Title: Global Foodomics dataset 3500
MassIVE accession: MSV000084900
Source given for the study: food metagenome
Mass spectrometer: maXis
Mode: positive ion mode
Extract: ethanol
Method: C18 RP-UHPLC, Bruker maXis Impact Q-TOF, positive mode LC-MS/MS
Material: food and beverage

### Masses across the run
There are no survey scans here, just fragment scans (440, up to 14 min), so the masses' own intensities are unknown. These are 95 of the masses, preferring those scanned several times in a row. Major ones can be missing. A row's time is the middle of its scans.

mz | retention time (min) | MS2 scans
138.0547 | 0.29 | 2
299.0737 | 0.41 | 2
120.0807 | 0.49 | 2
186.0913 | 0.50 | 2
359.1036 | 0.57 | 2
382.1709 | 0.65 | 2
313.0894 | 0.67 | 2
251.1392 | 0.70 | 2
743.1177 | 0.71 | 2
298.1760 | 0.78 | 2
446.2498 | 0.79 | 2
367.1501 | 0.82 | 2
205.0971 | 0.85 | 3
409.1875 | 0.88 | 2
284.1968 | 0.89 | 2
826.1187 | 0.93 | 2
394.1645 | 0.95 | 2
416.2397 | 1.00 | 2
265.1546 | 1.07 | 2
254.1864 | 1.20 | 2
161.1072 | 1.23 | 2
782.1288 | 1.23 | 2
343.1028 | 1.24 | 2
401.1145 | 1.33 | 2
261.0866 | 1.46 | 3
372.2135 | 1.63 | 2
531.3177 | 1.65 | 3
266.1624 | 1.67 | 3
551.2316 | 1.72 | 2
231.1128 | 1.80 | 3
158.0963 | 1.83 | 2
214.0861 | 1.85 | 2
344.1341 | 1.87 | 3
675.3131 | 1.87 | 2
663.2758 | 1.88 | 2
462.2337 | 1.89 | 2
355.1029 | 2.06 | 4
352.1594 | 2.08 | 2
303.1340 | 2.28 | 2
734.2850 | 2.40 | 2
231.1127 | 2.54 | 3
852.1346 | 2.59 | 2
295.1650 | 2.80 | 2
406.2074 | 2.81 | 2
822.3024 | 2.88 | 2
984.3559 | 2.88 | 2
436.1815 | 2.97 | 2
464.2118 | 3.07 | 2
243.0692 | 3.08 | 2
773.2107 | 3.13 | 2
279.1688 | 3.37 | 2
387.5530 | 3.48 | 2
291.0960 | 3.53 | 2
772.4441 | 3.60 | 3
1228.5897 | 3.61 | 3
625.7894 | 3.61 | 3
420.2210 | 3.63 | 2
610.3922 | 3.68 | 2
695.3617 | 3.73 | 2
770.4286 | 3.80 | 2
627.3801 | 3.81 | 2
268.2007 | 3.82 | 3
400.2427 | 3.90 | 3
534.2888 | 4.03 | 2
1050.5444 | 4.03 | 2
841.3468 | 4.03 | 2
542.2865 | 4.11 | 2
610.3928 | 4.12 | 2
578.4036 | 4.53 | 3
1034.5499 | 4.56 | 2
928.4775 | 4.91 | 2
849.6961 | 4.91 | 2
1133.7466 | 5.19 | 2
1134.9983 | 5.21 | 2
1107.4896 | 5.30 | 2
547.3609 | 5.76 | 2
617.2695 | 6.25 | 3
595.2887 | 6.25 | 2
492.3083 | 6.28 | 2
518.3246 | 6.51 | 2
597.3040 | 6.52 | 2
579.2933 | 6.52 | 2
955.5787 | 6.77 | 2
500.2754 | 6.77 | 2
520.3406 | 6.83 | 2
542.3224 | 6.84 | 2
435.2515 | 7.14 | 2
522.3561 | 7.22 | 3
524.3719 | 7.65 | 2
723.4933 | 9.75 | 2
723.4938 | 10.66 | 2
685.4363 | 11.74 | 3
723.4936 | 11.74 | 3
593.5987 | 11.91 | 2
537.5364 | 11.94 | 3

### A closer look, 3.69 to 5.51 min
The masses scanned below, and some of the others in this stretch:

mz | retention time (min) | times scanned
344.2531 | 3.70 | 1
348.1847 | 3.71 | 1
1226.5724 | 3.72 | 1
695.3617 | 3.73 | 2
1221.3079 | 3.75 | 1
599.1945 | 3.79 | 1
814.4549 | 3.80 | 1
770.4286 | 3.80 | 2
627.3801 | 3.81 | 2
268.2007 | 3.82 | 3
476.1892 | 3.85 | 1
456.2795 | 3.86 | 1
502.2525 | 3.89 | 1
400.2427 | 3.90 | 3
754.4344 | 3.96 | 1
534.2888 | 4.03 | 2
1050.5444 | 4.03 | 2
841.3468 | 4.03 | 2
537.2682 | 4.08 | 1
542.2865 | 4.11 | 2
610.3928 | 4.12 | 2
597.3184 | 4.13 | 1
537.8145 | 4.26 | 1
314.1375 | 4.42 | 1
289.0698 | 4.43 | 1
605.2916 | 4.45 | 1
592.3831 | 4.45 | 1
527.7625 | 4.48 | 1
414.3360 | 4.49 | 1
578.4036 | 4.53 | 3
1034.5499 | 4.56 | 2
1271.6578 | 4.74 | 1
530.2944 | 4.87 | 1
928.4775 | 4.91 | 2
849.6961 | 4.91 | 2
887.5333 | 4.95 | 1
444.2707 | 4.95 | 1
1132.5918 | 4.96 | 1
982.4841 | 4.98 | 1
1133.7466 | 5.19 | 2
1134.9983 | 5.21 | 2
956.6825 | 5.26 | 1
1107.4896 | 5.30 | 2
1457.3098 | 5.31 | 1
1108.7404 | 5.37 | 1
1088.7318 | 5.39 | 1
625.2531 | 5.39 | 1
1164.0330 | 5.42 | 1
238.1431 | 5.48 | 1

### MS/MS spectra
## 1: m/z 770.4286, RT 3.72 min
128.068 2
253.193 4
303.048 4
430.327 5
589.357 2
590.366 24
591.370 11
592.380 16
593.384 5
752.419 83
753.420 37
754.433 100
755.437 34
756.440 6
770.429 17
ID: Precursor loses H2O to 752.419, C6H12O6 to 590.366.

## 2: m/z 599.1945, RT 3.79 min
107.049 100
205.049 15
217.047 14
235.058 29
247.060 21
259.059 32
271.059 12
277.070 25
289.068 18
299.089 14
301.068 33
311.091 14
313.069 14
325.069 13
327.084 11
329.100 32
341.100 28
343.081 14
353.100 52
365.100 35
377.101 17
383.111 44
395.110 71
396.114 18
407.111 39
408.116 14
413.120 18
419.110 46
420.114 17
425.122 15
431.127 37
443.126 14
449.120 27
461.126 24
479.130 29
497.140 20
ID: [M+H]+ of C27H34O15, probably Phloretin + C-Hex, C-Hex, O=C(CCc1ccc(O)cc1)c1c(O)c(C2OC(CO)C(O)C(O)C2O)c(O)c(C2OC(CO)C(O)C(O)C2O)c1O.

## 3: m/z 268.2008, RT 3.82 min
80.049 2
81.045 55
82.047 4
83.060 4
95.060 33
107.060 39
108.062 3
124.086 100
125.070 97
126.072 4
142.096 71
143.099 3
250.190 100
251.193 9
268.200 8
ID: [M+H]+ of C14H25N3O2; best candidate, uncertain: CCCCCCCC(=O)NC(CO)Cc1cnc[nH]1.
Structure candidates for C14H25N3O2 [M+H]+, most likely first: CCCCCCCC(=O)NC(CO)Cc1cnc[nH]1: 0.64; not listed: 0.36
Annotated peaks: 81.045 = C4H5N2+; 83.060 = C4H7N2+; 95.060 = C5H7N2+; 107.060 = C6H7N2+; 124.086 = C6H10N3+; 125.070 = C6H9N2O+; 250.190 = C14H24N3O+ (H2O lost); 268.200 = C14H26N3O2+ precursor

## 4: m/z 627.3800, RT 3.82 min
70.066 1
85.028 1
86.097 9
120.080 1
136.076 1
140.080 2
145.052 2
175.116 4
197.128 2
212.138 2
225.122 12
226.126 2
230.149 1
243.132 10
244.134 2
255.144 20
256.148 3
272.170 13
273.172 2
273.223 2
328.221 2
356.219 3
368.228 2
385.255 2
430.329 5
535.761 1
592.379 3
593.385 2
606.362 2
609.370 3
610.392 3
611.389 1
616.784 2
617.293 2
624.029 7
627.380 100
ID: Likely formula C28H50N8O8 ([M+H]+, ion C28H51N8O8+). A better scan would help confirm this.
Annotated peaks: 70.066 = C4H8N+; 85.028 = C4H5O2+; 86.097 = C5H12N+; 120.080 = C8H10N+; 136.076 = C8H10NO+; 197.128 = C10H17N2O2+; 230.149 = C10H20N3O3+; 609.370 = C28H49N8O7+ (H2O lost); 627.380 = C28H51N8O8+ precursor

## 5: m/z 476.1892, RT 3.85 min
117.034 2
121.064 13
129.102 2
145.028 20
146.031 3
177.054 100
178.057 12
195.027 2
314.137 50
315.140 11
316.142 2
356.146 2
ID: Likely formula C24H29NO9 ([M+H]+, ion C24H30NO9+). Class: Organooxygen compounds.
Structure candidates for C24H29NO9 [M+H]+, most likely first: COc1cc(C=CC(=O)NCCc2ccc(O)cc2)ccc1OC1OC(CO)C(O)C(O)C1O: 0.47; N-feruloyl tyramine-4-O-glucoside, COc1cc(C=CC(=O)NCCc2ccc(OC3OC(CO)C(O)C(O)C3O)cc2)ccc1O: 0.30; not listed: 0.23
Annotated peaks: 121.064 = C8H9O+; 145.028 = C9H5O2+; 177.054 = C10H9O3+; 314.137 = C18H20NO4+

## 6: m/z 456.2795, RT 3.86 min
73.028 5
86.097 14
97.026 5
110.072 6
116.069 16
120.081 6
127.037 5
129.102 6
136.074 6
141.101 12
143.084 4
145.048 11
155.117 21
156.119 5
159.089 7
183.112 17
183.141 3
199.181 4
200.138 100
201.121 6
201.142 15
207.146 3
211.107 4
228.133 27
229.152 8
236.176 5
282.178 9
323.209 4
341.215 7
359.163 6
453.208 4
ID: Likely formula C21H37N5O6 ([M+H]+, ion C21H38N5O6+).

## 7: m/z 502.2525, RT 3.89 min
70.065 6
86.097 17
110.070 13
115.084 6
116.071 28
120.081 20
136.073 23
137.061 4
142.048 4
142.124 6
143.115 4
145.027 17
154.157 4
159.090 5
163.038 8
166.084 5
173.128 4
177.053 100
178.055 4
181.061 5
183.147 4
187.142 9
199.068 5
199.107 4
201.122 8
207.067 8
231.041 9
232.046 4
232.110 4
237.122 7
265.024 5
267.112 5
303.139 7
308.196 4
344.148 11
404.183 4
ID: Small ions: 120.081 C8H10N+, 116.071 C5H10NO2+, 86.097 C5H12N+, 70.065 C4H8N+.

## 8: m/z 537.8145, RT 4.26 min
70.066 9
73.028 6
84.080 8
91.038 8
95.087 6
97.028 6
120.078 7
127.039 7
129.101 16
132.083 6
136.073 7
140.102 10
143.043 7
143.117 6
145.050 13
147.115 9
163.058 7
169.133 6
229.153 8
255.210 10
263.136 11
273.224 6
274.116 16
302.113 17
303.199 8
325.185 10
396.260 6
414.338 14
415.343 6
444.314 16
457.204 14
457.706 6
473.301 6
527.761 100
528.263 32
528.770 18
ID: Small ions: 127.039 C6H7O3+, 91.038 C3H7O3+, 73.028 C3H5O2+.

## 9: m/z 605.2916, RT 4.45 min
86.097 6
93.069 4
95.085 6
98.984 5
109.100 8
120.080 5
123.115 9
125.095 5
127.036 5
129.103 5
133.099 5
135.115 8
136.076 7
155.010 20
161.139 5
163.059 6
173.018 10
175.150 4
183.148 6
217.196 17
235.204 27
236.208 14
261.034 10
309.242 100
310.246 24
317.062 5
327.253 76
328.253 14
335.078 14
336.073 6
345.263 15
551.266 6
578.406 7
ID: Small ions: 136.076 C8H10NO+, 129.103 C6H13N2O+, 120.080 C8H10N+, 95.085 C7H11+, 86.097 C5H12N+.

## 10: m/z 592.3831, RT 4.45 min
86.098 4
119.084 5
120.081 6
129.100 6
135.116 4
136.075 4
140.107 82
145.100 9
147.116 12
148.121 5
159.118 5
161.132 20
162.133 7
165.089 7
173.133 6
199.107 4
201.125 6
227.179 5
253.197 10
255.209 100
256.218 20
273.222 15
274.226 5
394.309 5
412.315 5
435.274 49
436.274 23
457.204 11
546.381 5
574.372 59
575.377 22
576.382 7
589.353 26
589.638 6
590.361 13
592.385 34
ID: Likely formula C33H53NO8 ([M+H]+, ion C33H54NO8+). Class: Steroids and steroid derivatives.
Structure candidates for C33H53NO8 [M+H]+, most likely first: CC1CNC2(OC3CC4C5CCC6CC(OC7OC(CO)C(O)C(O)C7O)CCC6(C)C5CCC4(C)C3C2C)C(=O)C1 (in silico): 0.11; CC1CN=C(C(C)C2CCC3C4CC(O)C5CC(OC6OC(CO)C(O)C(O)C6O)CCC5(C)C4CCC23C)CC1=O (in silico): 0.04; not listed: 0.85
Annotated peaks: 119.084 = C9H11+; 120.081 = C8H10N+; 136.075 = C8H10NO+; 140.107 = C8H14NO+; 147.116 = C11H15+; 161.132 = C12H17+; 173.133 = C13H17+; 227.179 = C17H23+; 255.209 = C19H27+; 256.218 = C19H28+•; 273.222 = C19H29O+; 394.309 = C27H40NO+; 435.274 = C25H39O6+; 546.381 = C32H52NO6+ (CH2O2 lost); 574.372 = C33H52NO7+ (H2O lost); 592.385 = C33H54NO8+ precursor

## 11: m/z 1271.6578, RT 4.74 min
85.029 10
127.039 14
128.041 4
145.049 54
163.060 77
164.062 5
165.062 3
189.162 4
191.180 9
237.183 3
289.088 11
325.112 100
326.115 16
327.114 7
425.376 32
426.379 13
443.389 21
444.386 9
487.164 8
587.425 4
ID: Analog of Isomogroside V (CC(CCC(OC1OC(COC2OC(CO)C(O)C(O)C2O)C(O)C(O)C1OC1OC(CO)C(O)C(O)C1O)C(C)(C)O)C1CCC2(C)C3CC=C4C(CCC(OC5OC(CO)C(OC6OC(CO)C(O)C(O)C6O)C(O)C5O)C4(C)C)C3(C)C(O)CC12C); mass difference -15.9949, -O. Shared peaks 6, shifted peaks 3. Likely C60H102O28, observed as [M+H]+. The formula is firmer than the structure.
Annotated peaks: 85.029 = C4H5O2+; 127.039 = C6H7O3+; 145.049 = C6H9O4+; 163.060 = C6H11O5+; 325.112 = C12H21O10+; 425.376 = C30H49O+

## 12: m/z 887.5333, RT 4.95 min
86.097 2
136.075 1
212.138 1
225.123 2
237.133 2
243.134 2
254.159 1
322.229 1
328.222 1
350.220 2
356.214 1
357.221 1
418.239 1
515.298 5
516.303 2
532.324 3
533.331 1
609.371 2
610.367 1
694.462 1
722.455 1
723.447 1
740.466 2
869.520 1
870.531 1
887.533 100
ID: Precursor loses H2O to 869.520. Small ions: 86.097 C5H12N+.

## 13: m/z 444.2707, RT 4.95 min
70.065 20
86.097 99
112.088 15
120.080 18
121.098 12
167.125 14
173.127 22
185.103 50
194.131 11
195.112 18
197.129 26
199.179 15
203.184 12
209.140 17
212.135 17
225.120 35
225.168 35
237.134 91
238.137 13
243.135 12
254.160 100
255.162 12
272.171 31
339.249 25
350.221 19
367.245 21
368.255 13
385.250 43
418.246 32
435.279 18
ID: Small ions: 86.097 C5H12N+, 70.065 C4H8N+.

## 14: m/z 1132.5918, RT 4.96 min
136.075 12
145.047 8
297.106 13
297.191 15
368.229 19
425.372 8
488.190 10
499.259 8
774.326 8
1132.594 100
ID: Tentatively CC1(C)CC2C3=CCC4C5(C)CCC(OC6OC(C(=O)O)C(O)C(O)C6OC6OC(CO)C(O)C(O)C6OC6OC(CO)C(O)C(O)C6O)C(C)(CO)C5CCC4(C)C3(C)CCC2(C)CC1OC1OCC(O)C(O)C1O or a related isomer (C53H86O23, [M+CH3CN+H]+). Another ion of the same compound would help confirm this.
Annotated peaks: 136.075 = C8H10NO+; 297.191 = C13H29O7+; 368.229 = C16H34NO8+; 488.190 = C25H30NO9+; 774.326 = C28H56NO23+; 1132.594 = C55H90NO23+ precursor

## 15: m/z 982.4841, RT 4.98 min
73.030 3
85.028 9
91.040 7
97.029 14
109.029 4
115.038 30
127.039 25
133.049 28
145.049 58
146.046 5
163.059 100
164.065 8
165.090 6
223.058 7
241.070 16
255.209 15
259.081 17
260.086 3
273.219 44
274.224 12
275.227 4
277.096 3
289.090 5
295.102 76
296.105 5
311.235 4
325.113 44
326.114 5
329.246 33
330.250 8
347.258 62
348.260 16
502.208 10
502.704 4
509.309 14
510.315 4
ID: Likely formula C45H72O22 ([M+NH4]+, ion C45H76NO22+).
Annotated peaks: 85.028 = C4H5O2+; 91.040 = C3H7O3+; 97.029 = C5H5O2+; 115.038 = C5H7O3+; 127.039 = C6H7O3+; 133.049 = C5H9O4+; 145.049 = C6H9O4+; 163.059 = C6H11O5+; 165.090 = C10H13O2+; 241.070 = C11H13O6+; 259.081 = C11H15O7+; 289.090 = C12H17O8+; 295.102 = C11H19O9+; 325.113 = C12H21O10+; 329.246 = C22H33O2+; 347.258 = C22H35O3+; 502.208 = C26H32NO9+; 509.309 = C28H45O8+; 510.315 = C38H40N+

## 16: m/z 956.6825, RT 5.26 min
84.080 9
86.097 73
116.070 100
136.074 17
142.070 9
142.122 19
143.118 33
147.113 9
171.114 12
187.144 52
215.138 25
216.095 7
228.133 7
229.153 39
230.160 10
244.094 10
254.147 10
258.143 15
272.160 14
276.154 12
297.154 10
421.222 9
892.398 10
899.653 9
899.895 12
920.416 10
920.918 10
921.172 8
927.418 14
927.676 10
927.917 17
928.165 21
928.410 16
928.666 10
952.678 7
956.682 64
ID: Small ions: 143.118 C7H15N2O+, 116.070 C5H10NO2+, 86.097 C5H12N+, 84.080 C5H10N+.

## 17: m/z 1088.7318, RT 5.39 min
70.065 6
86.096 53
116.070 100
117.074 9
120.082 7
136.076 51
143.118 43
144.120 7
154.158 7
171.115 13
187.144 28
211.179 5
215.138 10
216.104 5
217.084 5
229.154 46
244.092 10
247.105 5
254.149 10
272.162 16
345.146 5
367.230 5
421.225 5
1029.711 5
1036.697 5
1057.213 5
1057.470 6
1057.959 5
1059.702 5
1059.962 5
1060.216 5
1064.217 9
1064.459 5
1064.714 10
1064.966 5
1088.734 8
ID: Small ions: 143.118 C7H15N2O+, 136.076 C8H10NO+, 116.070 C5H10NO2+, 86.096 C5H12N+, 70.065 C4H8N+.

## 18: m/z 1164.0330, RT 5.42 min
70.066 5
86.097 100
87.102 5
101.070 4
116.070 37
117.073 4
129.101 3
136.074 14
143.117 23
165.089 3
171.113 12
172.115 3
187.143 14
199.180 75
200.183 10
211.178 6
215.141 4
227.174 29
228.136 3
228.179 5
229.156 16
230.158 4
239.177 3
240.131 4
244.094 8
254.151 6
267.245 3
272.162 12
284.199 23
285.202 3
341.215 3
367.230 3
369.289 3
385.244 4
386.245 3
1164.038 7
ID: Small ions: 116.070 C5H10NO2+, 86.097 C5H12N+.

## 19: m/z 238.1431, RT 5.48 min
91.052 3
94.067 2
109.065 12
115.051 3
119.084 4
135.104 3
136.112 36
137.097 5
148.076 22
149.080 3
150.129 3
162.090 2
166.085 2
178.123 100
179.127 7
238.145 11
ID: Likely formula C13H19NO3 ([M+H]+, ion C13H20NO3+).
Annotated peaks: 109.065 = C7H9O+; 136.112 = C9H14N+; 148.076 = C9H10NO+ (C4H10O2 lost); 178.123 = C11H16NO+ (C2H4O2 lost); 238.145 = C13H20NO3+ precursor

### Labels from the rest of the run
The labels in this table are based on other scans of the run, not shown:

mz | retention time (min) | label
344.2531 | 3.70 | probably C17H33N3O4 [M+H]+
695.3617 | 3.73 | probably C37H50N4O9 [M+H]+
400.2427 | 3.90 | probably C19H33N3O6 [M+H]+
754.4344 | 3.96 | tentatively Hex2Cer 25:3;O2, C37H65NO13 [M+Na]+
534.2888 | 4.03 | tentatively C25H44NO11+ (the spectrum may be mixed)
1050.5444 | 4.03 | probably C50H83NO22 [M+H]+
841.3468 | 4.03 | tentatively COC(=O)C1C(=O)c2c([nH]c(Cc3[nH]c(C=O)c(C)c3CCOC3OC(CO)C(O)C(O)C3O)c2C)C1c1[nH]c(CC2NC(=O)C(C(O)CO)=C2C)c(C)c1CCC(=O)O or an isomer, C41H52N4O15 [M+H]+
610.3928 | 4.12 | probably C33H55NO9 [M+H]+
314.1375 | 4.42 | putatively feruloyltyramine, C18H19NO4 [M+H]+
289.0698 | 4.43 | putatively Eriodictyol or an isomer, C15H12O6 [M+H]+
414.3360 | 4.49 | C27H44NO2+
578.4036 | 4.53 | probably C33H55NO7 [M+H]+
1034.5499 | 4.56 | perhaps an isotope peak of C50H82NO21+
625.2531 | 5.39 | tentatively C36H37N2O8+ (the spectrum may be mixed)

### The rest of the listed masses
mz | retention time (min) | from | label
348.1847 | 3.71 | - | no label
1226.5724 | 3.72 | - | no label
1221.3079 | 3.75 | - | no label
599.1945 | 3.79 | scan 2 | likely Phloretin + C-Hex, C-Hex, C27H34O15 [M+H]+
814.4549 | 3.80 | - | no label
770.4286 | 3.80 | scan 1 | no label
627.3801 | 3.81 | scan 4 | probably C28H50N8O8 [M+H]+
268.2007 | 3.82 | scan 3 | tentatively CCCCCCCC(=O)NC(CO)Cc1cnc[nH]1, C14H25N3O2 [M+H]+
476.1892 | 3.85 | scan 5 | probably C24H29NO9 [M+H]+
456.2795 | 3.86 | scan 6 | probably C21H37N5O6 [M+H]+
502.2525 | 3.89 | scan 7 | no label
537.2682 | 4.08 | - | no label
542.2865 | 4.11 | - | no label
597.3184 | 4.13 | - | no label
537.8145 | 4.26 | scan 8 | no label
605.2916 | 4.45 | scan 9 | no label
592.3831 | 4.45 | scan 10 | probably C33H53NO8 [M+H]+
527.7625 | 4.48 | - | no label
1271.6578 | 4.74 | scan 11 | probably C60H102O28 [M+H]+
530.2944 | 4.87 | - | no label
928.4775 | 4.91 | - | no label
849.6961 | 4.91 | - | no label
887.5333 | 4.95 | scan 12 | no label
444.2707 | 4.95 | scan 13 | no label
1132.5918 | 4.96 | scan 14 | tentatively CC1(C)CC2C3=CCC4C5(C)CCC(OC6OC(C(=O)O)C(O)C(O)C6OC6OC(CO)C(O)C(O)C6OC6OC(CO)C(O)C(O)C6O)C(C)(CO)C5CCC4(C)C3(C)CCC2(C)CC1OC1OCC(O)C(O)C1O or an isomer, C53H86O23 [M+CH3CN+H]+
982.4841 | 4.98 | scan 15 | probably C45H72O22 [M+NH4]+
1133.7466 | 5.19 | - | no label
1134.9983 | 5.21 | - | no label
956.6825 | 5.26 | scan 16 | no label
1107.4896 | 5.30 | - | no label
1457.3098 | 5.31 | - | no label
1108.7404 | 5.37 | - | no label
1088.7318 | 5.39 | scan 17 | no label
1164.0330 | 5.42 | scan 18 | no label
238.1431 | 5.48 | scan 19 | probably C13H19NO3 [M+H]+